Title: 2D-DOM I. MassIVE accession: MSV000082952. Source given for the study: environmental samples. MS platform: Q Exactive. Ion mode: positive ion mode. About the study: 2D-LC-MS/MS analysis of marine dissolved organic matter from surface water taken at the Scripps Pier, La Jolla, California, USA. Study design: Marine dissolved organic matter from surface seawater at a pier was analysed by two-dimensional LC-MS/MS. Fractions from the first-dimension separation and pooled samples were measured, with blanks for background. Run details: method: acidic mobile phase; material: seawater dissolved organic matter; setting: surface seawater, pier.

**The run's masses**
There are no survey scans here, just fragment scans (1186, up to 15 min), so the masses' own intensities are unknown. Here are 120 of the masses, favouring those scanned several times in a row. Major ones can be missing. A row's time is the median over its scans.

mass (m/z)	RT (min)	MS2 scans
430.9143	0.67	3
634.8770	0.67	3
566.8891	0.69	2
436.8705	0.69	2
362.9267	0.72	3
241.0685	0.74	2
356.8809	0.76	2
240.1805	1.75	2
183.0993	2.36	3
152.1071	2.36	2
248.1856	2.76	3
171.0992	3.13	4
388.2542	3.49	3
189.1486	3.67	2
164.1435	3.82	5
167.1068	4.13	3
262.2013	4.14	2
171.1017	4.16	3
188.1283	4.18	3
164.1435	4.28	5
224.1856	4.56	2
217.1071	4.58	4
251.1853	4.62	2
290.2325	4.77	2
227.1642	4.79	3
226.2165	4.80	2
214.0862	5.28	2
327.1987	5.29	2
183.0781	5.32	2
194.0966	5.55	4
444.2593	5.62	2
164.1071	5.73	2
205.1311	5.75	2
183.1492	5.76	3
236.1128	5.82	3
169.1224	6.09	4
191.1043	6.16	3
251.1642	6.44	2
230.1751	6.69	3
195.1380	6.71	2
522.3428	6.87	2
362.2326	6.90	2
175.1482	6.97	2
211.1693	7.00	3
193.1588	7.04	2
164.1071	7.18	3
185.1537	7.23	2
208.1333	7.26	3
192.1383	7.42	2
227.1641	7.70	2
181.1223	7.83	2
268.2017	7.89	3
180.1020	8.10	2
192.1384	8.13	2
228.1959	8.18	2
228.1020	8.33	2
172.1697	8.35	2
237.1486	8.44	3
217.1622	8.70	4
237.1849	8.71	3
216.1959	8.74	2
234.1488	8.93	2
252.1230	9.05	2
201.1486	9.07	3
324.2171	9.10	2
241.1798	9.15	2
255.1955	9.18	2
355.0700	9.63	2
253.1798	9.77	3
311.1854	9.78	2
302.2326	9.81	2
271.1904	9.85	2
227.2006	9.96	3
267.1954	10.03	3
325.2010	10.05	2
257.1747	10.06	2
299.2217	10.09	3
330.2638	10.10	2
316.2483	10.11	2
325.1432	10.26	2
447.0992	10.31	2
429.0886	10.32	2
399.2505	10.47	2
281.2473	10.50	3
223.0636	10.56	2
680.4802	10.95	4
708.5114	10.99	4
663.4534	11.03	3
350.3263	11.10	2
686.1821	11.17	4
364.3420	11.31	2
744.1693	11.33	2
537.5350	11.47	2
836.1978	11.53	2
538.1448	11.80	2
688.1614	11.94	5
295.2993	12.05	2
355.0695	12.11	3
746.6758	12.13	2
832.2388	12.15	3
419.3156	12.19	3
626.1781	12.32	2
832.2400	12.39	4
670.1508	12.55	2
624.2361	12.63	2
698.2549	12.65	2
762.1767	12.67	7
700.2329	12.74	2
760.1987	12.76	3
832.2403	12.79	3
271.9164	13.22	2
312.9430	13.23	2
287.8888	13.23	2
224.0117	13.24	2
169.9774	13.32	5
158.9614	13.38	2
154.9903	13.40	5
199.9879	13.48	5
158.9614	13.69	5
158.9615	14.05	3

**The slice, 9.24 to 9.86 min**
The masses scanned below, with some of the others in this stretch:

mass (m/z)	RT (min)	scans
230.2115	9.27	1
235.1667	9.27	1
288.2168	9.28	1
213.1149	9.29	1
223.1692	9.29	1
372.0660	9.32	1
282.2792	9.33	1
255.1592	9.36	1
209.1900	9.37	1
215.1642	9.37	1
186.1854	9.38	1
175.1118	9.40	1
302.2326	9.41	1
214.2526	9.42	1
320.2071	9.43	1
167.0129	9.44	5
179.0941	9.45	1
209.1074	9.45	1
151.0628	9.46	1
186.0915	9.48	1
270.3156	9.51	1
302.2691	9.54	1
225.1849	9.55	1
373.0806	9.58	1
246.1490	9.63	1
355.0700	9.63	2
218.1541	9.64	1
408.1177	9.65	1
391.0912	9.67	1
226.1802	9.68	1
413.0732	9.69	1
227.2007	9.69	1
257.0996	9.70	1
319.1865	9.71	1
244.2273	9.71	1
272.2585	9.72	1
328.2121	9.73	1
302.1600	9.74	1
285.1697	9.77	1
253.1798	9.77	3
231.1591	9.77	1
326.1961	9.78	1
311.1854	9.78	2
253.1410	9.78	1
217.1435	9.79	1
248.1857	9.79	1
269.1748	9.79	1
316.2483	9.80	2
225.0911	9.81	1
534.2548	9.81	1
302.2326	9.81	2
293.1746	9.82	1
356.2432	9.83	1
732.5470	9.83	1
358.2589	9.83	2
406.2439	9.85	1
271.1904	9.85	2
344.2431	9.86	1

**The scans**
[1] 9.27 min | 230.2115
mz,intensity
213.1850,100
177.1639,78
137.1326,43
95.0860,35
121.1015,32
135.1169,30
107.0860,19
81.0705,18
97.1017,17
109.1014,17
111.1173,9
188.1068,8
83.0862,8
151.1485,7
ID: The ion is C13H28NO2+. Estimated probability 1.00.
Peak formulas, by exact mass: 81.0705 = C6H9+; 83.0862 = C6H11+; 95.0860 = C7H11+; 97.1017 = C7H13+; 107.0860 = C8H11+; 109.1014 = C8H13+; 111.1173 = C8H15+; 121.1015 = C9H13+; 135.1169 = C10H15+; 137.1326 = C10H17+; 151.1485 = C11H19+; 177.1639 = C13H21+; 213.1850 = C13H25O2+

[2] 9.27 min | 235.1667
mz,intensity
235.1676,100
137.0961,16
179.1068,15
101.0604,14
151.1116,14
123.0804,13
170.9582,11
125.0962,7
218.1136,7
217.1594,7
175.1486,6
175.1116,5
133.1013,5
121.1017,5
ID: Ion C13H24NaO2+, likely [M+Na]+ of C13H24O2; structure open. This ion alone may not settle the call. Estimated probability 0.84.
Peak formulas, by exact mass: 101.0604 = C5H9O2+; 121.1017 = C9H13+; 123.0804 = C8H11O+; 125.0962 = C8H13O+; 133.1013 = C10H13+; 137.0961 = C9H13O+; 151.1116 = C10H15O+; 175.1486 = C13H19+; 235.1676 = C13H24NaO2+ (precursor)

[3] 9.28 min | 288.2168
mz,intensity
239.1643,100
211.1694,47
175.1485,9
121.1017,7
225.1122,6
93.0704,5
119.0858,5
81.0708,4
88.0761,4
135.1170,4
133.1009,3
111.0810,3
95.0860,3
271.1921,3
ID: The ion is C15H30NO4+. Estimated probability 1.00.
Peak formulas, by exact mass: 81.0708 = C6H9+; 93.0704 = C7H9+; 119.0858 = C9H11+; 121.1017 = C9H13+; 175.1485 = C13H19+; 211.1694 = C13H23O2+; 239.1643 = C14H23O3+

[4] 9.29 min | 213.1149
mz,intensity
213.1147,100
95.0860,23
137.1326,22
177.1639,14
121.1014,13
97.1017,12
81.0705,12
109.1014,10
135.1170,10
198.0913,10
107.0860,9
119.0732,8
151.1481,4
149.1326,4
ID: By mass alone: 149.1326 C11H17+, 137.1326 C10H17+, 135.1170 C10H15+, 121.1014 C9H13+, 109.1014 C8H13+, 107.0860 C8H11+, 97.1017 C7H13+, 95.0860 C7H11+, 81.0705 C6H9+.

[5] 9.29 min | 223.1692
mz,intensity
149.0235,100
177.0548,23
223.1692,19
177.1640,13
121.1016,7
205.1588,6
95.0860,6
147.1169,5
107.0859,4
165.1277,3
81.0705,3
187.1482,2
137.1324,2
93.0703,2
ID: The ion is C14H23O2+. Some main peaks are unassigned, so the spectrum may be mixed.

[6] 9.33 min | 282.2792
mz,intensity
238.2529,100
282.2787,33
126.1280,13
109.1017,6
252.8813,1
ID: Ion C18H36NO+, likely [M+H]+ of C18H35NO; structure open. Estimated probability 0.82.
Peak formulas, by exact mass: 109.1017 = C8H13+; 126.1280 = C8H16N+; 238.2529 = C16H32N+; 282.2787 = C18H36NO+ (precursor)

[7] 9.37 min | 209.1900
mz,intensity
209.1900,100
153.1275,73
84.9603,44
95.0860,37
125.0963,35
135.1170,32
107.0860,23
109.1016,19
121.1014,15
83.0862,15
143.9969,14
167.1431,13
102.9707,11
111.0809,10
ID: The ion is C14H25O+. Estimated probability 1.00.
Peak formulas, by exact mass: 83.0862 = C6H11+; 95.0860 = C7H11+; 107.0860 = C8H11+; 109.1016 = C8H13+; 111.0809 = C7H11O+; 121.1014 = C9H13+; 125.0963 = C8H13O+; 135.1170 = C10H15+; 153.1275 = C10H17O+; 167.1431 = C11H19O+; 209.1900 = C14H25O+ (precursor)

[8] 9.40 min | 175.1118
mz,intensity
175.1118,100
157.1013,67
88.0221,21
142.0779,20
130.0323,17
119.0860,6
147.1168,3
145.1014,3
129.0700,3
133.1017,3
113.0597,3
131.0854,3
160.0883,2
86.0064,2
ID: Ion C12H15O+, likely [M+H]+ of C12H14O; structure open. Estimated probability 0.85.
Peak formulas, by exact mass: 119.0860 = C9H11+; 129.0700 = C10H9+; 133.1017 = C10H13+; 142.0779 = C11H10+•; 145.1014 = C11H13+; 147.1168 = C11H15+; 157.1013 = C12H13+; 175.1118 = C12H15O+ (precursor)

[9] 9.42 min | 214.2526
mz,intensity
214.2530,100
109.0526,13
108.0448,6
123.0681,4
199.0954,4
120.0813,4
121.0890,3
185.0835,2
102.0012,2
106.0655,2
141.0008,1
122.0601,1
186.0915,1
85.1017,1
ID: Ion formula probably C14H32N+.

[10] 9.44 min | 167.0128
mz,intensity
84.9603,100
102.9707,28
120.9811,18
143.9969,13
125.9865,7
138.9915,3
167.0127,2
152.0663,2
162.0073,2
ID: Likely inorganic or metal-containing ion. Estimated probability 0.80.

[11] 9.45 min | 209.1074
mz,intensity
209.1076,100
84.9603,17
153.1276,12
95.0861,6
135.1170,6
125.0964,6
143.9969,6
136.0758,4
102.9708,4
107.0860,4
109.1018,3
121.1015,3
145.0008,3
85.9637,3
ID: By mass alone: 135.1170 C10H15+, 107.0860 C8H11+.

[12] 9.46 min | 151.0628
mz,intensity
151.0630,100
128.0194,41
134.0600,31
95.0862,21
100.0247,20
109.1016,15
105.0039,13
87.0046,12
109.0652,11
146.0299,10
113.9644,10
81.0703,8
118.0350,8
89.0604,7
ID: By mass alone: 109.0652 C7H9O+, 89.0604 C4H9O2+, 81.0703 C6H9+.

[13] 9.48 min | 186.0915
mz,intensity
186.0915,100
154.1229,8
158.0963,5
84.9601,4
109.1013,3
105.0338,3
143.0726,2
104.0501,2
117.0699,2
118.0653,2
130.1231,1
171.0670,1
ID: Ion formula probably C12H12NO+.

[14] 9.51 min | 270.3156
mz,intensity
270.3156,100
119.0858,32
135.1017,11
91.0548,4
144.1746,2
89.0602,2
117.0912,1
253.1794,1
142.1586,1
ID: The ion is C18H40N+.

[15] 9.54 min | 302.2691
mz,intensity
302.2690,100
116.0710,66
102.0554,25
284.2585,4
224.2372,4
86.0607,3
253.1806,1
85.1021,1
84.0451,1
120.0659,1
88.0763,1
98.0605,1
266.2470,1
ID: [M+H]+ of C17H35NO3; probably CCCCCCCCCCCCCNC(C(=O)O)C(C)O or a near isomer. Estimated probability 0.73.
Peak formulas, by exact mass: 86.0607 = C4H8NO+; 102.0554 = C4H8NO2+; 116.0710 = C5H10NO2+; 224.2372 = C15H30N+; 284.2585 = C17H34NO2+; 302.2690 = C17H36NO3+ (precursor)

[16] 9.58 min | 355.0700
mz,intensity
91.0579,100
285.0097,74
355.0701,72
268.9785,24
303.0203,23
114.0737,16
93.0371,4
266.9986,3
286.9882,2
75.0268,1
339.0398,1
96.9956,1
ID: Likely siloxane background ion. Estimated probability 0.95.

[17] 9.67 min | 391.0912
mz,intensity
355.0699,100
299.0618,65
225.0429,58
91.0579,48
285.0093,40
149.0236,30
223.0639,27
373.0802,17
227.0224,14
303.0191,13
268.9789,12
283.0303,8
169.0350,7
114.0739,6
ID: Likely siloxane background ion. Estimated probability 0.95.

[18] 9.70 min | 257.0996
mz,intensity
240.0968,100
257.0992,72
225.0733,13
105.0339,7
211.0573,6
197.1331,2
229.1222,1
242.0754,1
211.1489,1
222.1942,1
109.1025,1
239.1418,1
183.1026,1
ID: Ion C16H17OS+, likely [M+H]+ of C16H16OS; structure open. Estimated probability 0.90.
Peak formulas, by exact mass: 105.0339 = C7H5O+; 211.0573 = C14H11S+; 225.0733 = C15H13S+; 240.0968 = C16H16S+•; 257.0992 = C16H17OS+ (precursor)
Candidates for C16H16OS [M+H]+, with the chance of each: 3-ethyl-8-methyl-6H-benzo[c]thiochromene 5-oxide, CCc1ccc2c(c1)S(=O)Cc1cc(C)ccc1-2: 0.04; 2,9,9-trimethylthioxanthene 10-oxide, Cc1ccc2c(c1)C(C)(C)c1ccccc1S2=O: 0.03; CCc1ccc2c(c1)S(=O)c1cc(CC)ccc1-2 (in silico): 0.03; not listed: 0.90

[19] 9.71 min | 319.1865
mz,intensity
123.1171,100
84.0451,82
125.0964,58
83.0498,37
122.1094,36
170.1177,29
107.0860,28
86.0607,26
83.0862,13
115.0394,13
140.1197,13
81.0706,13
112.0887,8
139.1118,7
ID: Ion formula probably C14H27N2O6+. This ion alone may not settle the call. Estimated probability 0.86.
Peak formulas, by exact mass: 81.0706 = C6H9+; 83.0498 = C5H7O+; 83.0862 = C6H11+; 84.0451 = C4H6NO+; 86.0607 = C4H8NO+; 107.0860 = C8H11+; 115.0394 = C5H7O3+; 123.1171 = C9H15+; 125.0964 = C8H13O+; 139.1118 = C9H15O+; 170.1177 = C9H16NO2+

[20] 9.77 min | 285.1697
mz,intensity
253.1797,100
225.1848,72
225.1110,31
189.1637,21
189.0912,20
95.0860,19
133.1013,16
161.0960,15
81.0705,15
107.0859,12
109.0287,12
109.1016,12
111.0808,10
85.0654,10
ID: Ion C15H25O5+, likely [M+H]+ of C15H24O5; structure open. Estimated probability 0.85.
Peak formulas, by exact mass: 81.0705 = C6H9+; 85.0654 = C5H9O+; 95.0860 = C7H11+; 107.0859 = C8H11+; 109.0287 = C6H5O2+; 109.1016 = C8H13+; 111.0808 = C7H11O+; 133.1013 = C10H13+; 189.0912 = C12H13O2+; 189.1637 = C14H21+

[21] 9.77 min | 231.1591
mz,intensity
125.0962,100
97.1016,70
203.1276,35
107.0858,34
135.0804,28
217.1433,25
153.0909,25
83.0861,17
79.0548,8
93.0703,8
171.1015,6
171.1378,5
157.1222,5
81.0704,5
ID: Level 3: related to the [M+H]+ ion of Azelaic acid, O=C(O)CCCCCCCC(=O)O, with +C3H6 (+42.0470 Da). So [M+H]+ of C12H22O4. The link is tentative.
Peak formulas, by exact mass: 79.0548 = C6H7+; 81.0704 = C6H9+; 83.0861 = C6H11+; 93.0703 = C7H9+; 97.1016 = C7H13+; 107.0858 = C8H11+; 125.0962 = C8H13O+; 135.0804 = C9H11O+; 153.0909 = C9H13O2+; 171.1015 = C9H15O3+

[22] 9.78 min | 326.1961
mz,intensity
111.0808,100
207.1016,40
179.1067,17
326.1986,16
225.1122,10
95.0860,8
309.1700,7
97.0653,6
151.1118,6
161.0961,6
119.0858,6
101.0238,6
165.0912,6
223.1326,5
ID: Ion formula probably C17H28NO5+. Estimated probability 0.88.
Peak formulas, by exact mass: 95.0860 = C7H11+; 97.0653 = C6H9O+; 101.0238 = C4H5O3+; 111.0808 = C7H11O+; 119.0858 = C9H11+; 151.1118 = C10H15O+; 161.0961 = C11H13O+; 165.0912 = C10H13O2+; 179.1067 = C11H15O2+; 207.1016 = C12H15O3+; 223.1326 = C13H19O3+; 225.1122 = C12H17O4+; 309.1700 = C17H25O5+; 326.1986 = C17H28NO5+ (precursor)

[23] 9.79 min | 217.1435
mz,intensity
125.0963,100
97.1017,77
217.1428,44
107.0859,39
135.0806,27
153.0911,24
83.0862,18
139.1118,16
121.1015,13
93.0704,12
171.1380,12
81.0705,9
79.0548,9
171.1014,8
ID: The ion is C11H21O4+. Possibly formed in the source. Estimated probability 1.00.
Peak formulas, by exact mass: 79.0548 = C6H7+; 81.0705 = C6H9+; 83.0862 = C6H11+; 93.0704 = C7H9+; 97.1017 = C7H13+; 107.0859 = C8H11+; 121.1015 = C9H13+; 125.0963 = C8H13O+; 135.0806 = C9H11O+; 139.1118 = C9H15O+; 153.0911 = C9H13O2+; 171.1014 = C9H15O3+; 171.1380 = C10H19O2+; 217.1428 = C11H21O4+ (precursor)

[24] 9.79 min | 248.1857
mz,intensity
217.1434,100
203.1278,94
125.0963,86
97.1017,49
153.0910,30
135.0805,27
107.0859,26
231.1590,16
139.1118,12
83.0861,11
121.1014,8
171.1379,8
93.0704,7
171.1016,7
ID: Elutes with scan 21, and the two masses fit one molecule, C12H22O4, as [M+H]+ there and [M+NH4]+ here. [M+NH4]+ of C12H22O4; a weak lead is 9-O-ethyl 1-O-methyl nonanedioate, CCOC(=O)CCCCCCCC(=O)OC or something close to it. Estimated probability 0.50. Class: Fatty Acyls.
Peak formulas, by exact mass: 83.0861 = C6H11+; 93.0704 = C7H9+; 97.1017 = C7H13+; 107.0859 = C8H11+; 121.1014 = C9H13+; 125.0963 = C8H13O+; 135.0805 = C9H11O+; 139.1118 = C9H15O+; 153.0910 = C9H13O2+; 171.1016 = C9H15O3+; 171.1379 = C10H19O2+; 203.1278 = C10H19O4+; 217.1434 = C11H21O4+; 231.1590 = C12H23O4+
Candidates for C12H22O4 [M+NH4]+, with the chance of each: 9-O-ethyl 1-O-methyl nonanedioate, CCOC(=O)CCCCCCCC(=O)OC: 0.22; 10-ethoxy-10-oxodecanoic acid, CCOC(=O)CCCCCCCCC(=O)O: 0.05; not listed: 0.73

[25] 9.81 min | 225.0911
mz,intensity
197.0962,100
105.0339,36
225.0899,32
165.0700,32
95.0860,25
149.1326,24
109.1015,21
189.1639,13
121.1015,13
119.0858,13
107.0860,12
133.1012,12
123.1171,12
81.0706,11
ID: The ion is C15H13O2+. Estimated probability 0.99.
Peak formulas, by exact mass: 105.0339 = C7H5O+; 165.0700 = C13H9+; 197.0962 = C14H13O+; 225.0899 = C15H13O2+ (precursor)

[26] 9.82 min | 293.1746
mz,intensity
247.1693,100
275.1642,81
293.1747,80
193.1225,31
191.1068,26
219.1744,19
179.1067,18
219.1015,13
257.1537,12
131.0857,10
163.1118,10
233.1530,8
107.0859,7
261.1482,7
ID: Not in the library, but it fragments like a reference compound (CC(C(=O)O)=C1CCC2(C)CCC(=O)C(C)C2C1=O) offset by +28.0313 = +C2H4. Ion C17H25O4+, neutral C17H24O4. The link is tentative.
Peak formulas, by exact mass: 107.0859 = C8H11+; 131.0857 = C10H11+; 163.1118 = C11H15O+; 179.1067 = C11H15O2+; 191.1068 = C12H15O2+; 219.1744 = C15H23O+; 247.1693 = C16H23O2+; 257.1537 = C17H21O2+; 275.1642 = C17H23O3+; 293.1747 = C17H25O4+ (precursor)

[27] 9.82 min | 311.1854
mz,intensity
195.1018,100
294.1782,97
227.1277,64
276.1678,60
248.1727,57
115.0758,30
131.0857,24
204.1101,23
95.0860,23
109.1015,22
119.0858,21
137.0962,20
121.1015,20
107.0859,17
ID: Ion formula probably C17H27O5+. Estimated probability 0.86.
Peak formulas, by exact mass: 95.0860 = C7H11+; 107.0859 = C8H11+; 109.1015 = C8H13+; 115.0758 = C6H11O2+; 119.0858 = C9H11+; 121.1015 = C9H13+; 131.0857 = C10H11+; 137.0962 = C9H13O+; 195.1018 = C11H15O3+; 227.1277 = C12H19O4+
Candidates for C17H26O5 [M+H]+, with the chance of each: Botrydial, CC(=O)OC1CC(C)C(C=O)C2(O)C1C(C)(C)CC2(C)C=O: 0.25; 3-Hydroxy-6,8-dimethoxy-7(11)-eremophilen-12,8-olide, COC1C2=C(C)C(=O)OC2(OC)CC2CCC(O)C(C)C21C: 0.06; COC1C2=C(C)C(=O)OC2(OC)CC2(O)CCCC(C)C12C: 0.04; not listed: 0.65

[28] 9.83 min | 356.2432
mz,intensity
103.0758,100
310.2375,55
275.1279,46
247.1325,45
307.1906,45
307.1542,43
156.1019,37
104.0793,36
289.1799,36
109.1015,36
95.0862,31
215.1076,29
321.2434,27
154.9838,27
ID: The ion is C19H34NO5+. Estimated probability 0.97.
Peak formulas, by exact mass: 95.0862 = C7H11+; 103.0758 = C5H11O2+; 109.1015 = C8H13+; 156.1019 = C8H14NO2+; 289.1799 = C18H25O3+; 307.1906 = C18H27O4+; 310.2375 = C18H32NO3+

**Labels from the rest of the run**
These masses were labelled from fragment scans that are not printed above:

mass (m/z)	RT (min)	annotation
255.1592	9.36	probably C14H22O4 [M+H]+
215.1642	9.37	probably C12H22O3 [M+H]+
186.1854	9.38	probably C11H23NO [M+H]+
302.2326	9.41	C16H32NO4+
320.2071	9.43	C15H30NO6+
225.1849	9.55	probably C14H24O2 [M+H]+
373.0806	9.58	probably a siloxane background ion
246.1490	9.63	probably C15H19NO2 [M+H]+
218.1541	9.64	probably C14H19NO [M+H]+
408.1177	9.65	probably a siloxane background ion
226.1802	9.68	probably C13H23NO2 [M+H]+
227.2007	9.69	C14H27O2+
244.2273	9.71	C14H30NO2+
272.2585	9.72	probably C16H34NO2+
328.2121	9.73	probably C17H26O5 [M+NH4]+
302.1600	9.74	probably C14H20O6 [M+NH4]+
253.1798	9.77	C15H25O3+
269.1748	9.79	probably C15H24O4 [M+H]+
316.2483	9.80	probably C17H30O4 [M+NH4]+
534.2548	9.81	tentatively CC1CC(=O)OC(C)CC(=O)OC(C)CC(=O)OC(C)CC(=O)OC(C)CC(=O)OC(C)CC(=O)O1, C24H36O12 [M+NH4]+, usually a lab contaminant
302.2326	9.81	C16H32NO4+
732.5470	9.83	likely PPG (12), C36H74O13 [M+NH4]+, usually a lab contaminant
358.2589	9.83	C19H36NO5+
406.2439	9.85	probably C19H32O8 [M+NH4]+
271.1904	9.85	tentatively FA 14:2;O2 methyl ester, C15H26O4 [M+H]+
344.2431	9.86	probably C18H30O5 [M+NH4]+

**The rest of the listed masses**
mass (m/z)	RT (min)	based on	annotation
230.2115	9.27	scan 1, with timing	probably [M+NH4]+ of the molecule that gives 235.1667 (C13H24O2)
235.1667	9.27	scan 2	probably C13H24O2 [M+Na]+
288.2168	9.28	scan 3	C15H30NO4+
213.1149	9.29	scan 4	no label
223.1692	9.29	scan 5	probably C14H23O2+ (the spectrum may be mixed)
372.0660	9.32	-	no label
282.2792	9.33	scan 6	probably C18H35NO [M+H]+
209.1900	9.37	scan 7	C14H25O+
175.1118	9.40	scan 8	probably C12H14O [M+H]+
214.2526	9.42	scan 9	tentatively C14H32N+
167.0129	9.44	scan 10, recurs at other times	probably an inorganic or metal-containing ion (perhaps background, or a peak's tail)
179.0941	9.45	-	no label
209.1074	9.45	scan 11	no label
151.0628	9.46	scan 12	no label
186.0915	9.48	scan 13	tentatively C12H12NO+
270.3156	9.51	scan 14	probably C18H40N+
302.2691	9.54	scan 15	likely CCCCCCCCCCCCCNC(C(=O)O)C(C)O or an isomer, C17H35NO3 [M+H]+
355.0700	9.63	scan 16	probably a siloxane background ion
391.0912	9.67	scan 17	probably a siloxane background ion
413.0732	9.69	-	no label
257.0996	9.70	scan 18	probably C16H16OS [M+H]+
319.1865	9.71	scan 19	tentatively C14H27N2O6+
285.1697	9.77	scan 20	probably C15H24O5 [M+H]+
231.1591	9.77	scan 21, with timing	probably [M+H]+ of the molecule that gives 248.1857 (tentatively 9-O-ethyl 1-O-methyl nonanedioate or an isomer)
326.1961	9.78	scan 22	tentatively C17H28NO5+
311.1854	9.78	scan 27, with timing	probably [M+H]+ of the molecule that gives 328.2121 (C17H26O5)
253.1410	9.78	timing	probably [M+Na]+ of the molecule that gives 248.1857 (tentatively 9-O-ethyl 1-O-methyl nonanedioate or an isomer)
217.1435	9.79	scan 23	C11H21O4+
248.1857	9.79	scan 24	tentatively 9-O-ethyl 1-O-methyl nonanedioate or an isomer, C12H22O4 [M+NH4]+
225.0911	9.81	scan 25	C15H13O2+
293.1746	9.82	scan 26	C17H25O4+
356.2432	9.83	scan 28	C19H34NO5+

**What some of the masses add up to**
- At 9.27 min, 2 masses probably come from one molecule, C13H24O2: 235.1667 [M+Na]+ and 230.2115 [M+NH4]+.
- At 9.73 min, 2 masses probably come from one molecule, C17H26O5: 328.2121 [M+NH4]+ and 311.1854 [M+H]+.
- At 9.79 min, 3 masses probably come from one molecule, tentatively 9-O-ethyl 1-O-methyl nonanedioate or an isomer (C12H22O4): 248.1857 [M+NH4]+, 231.1591 [M+H]+ and 253.1410 [M+Na]+.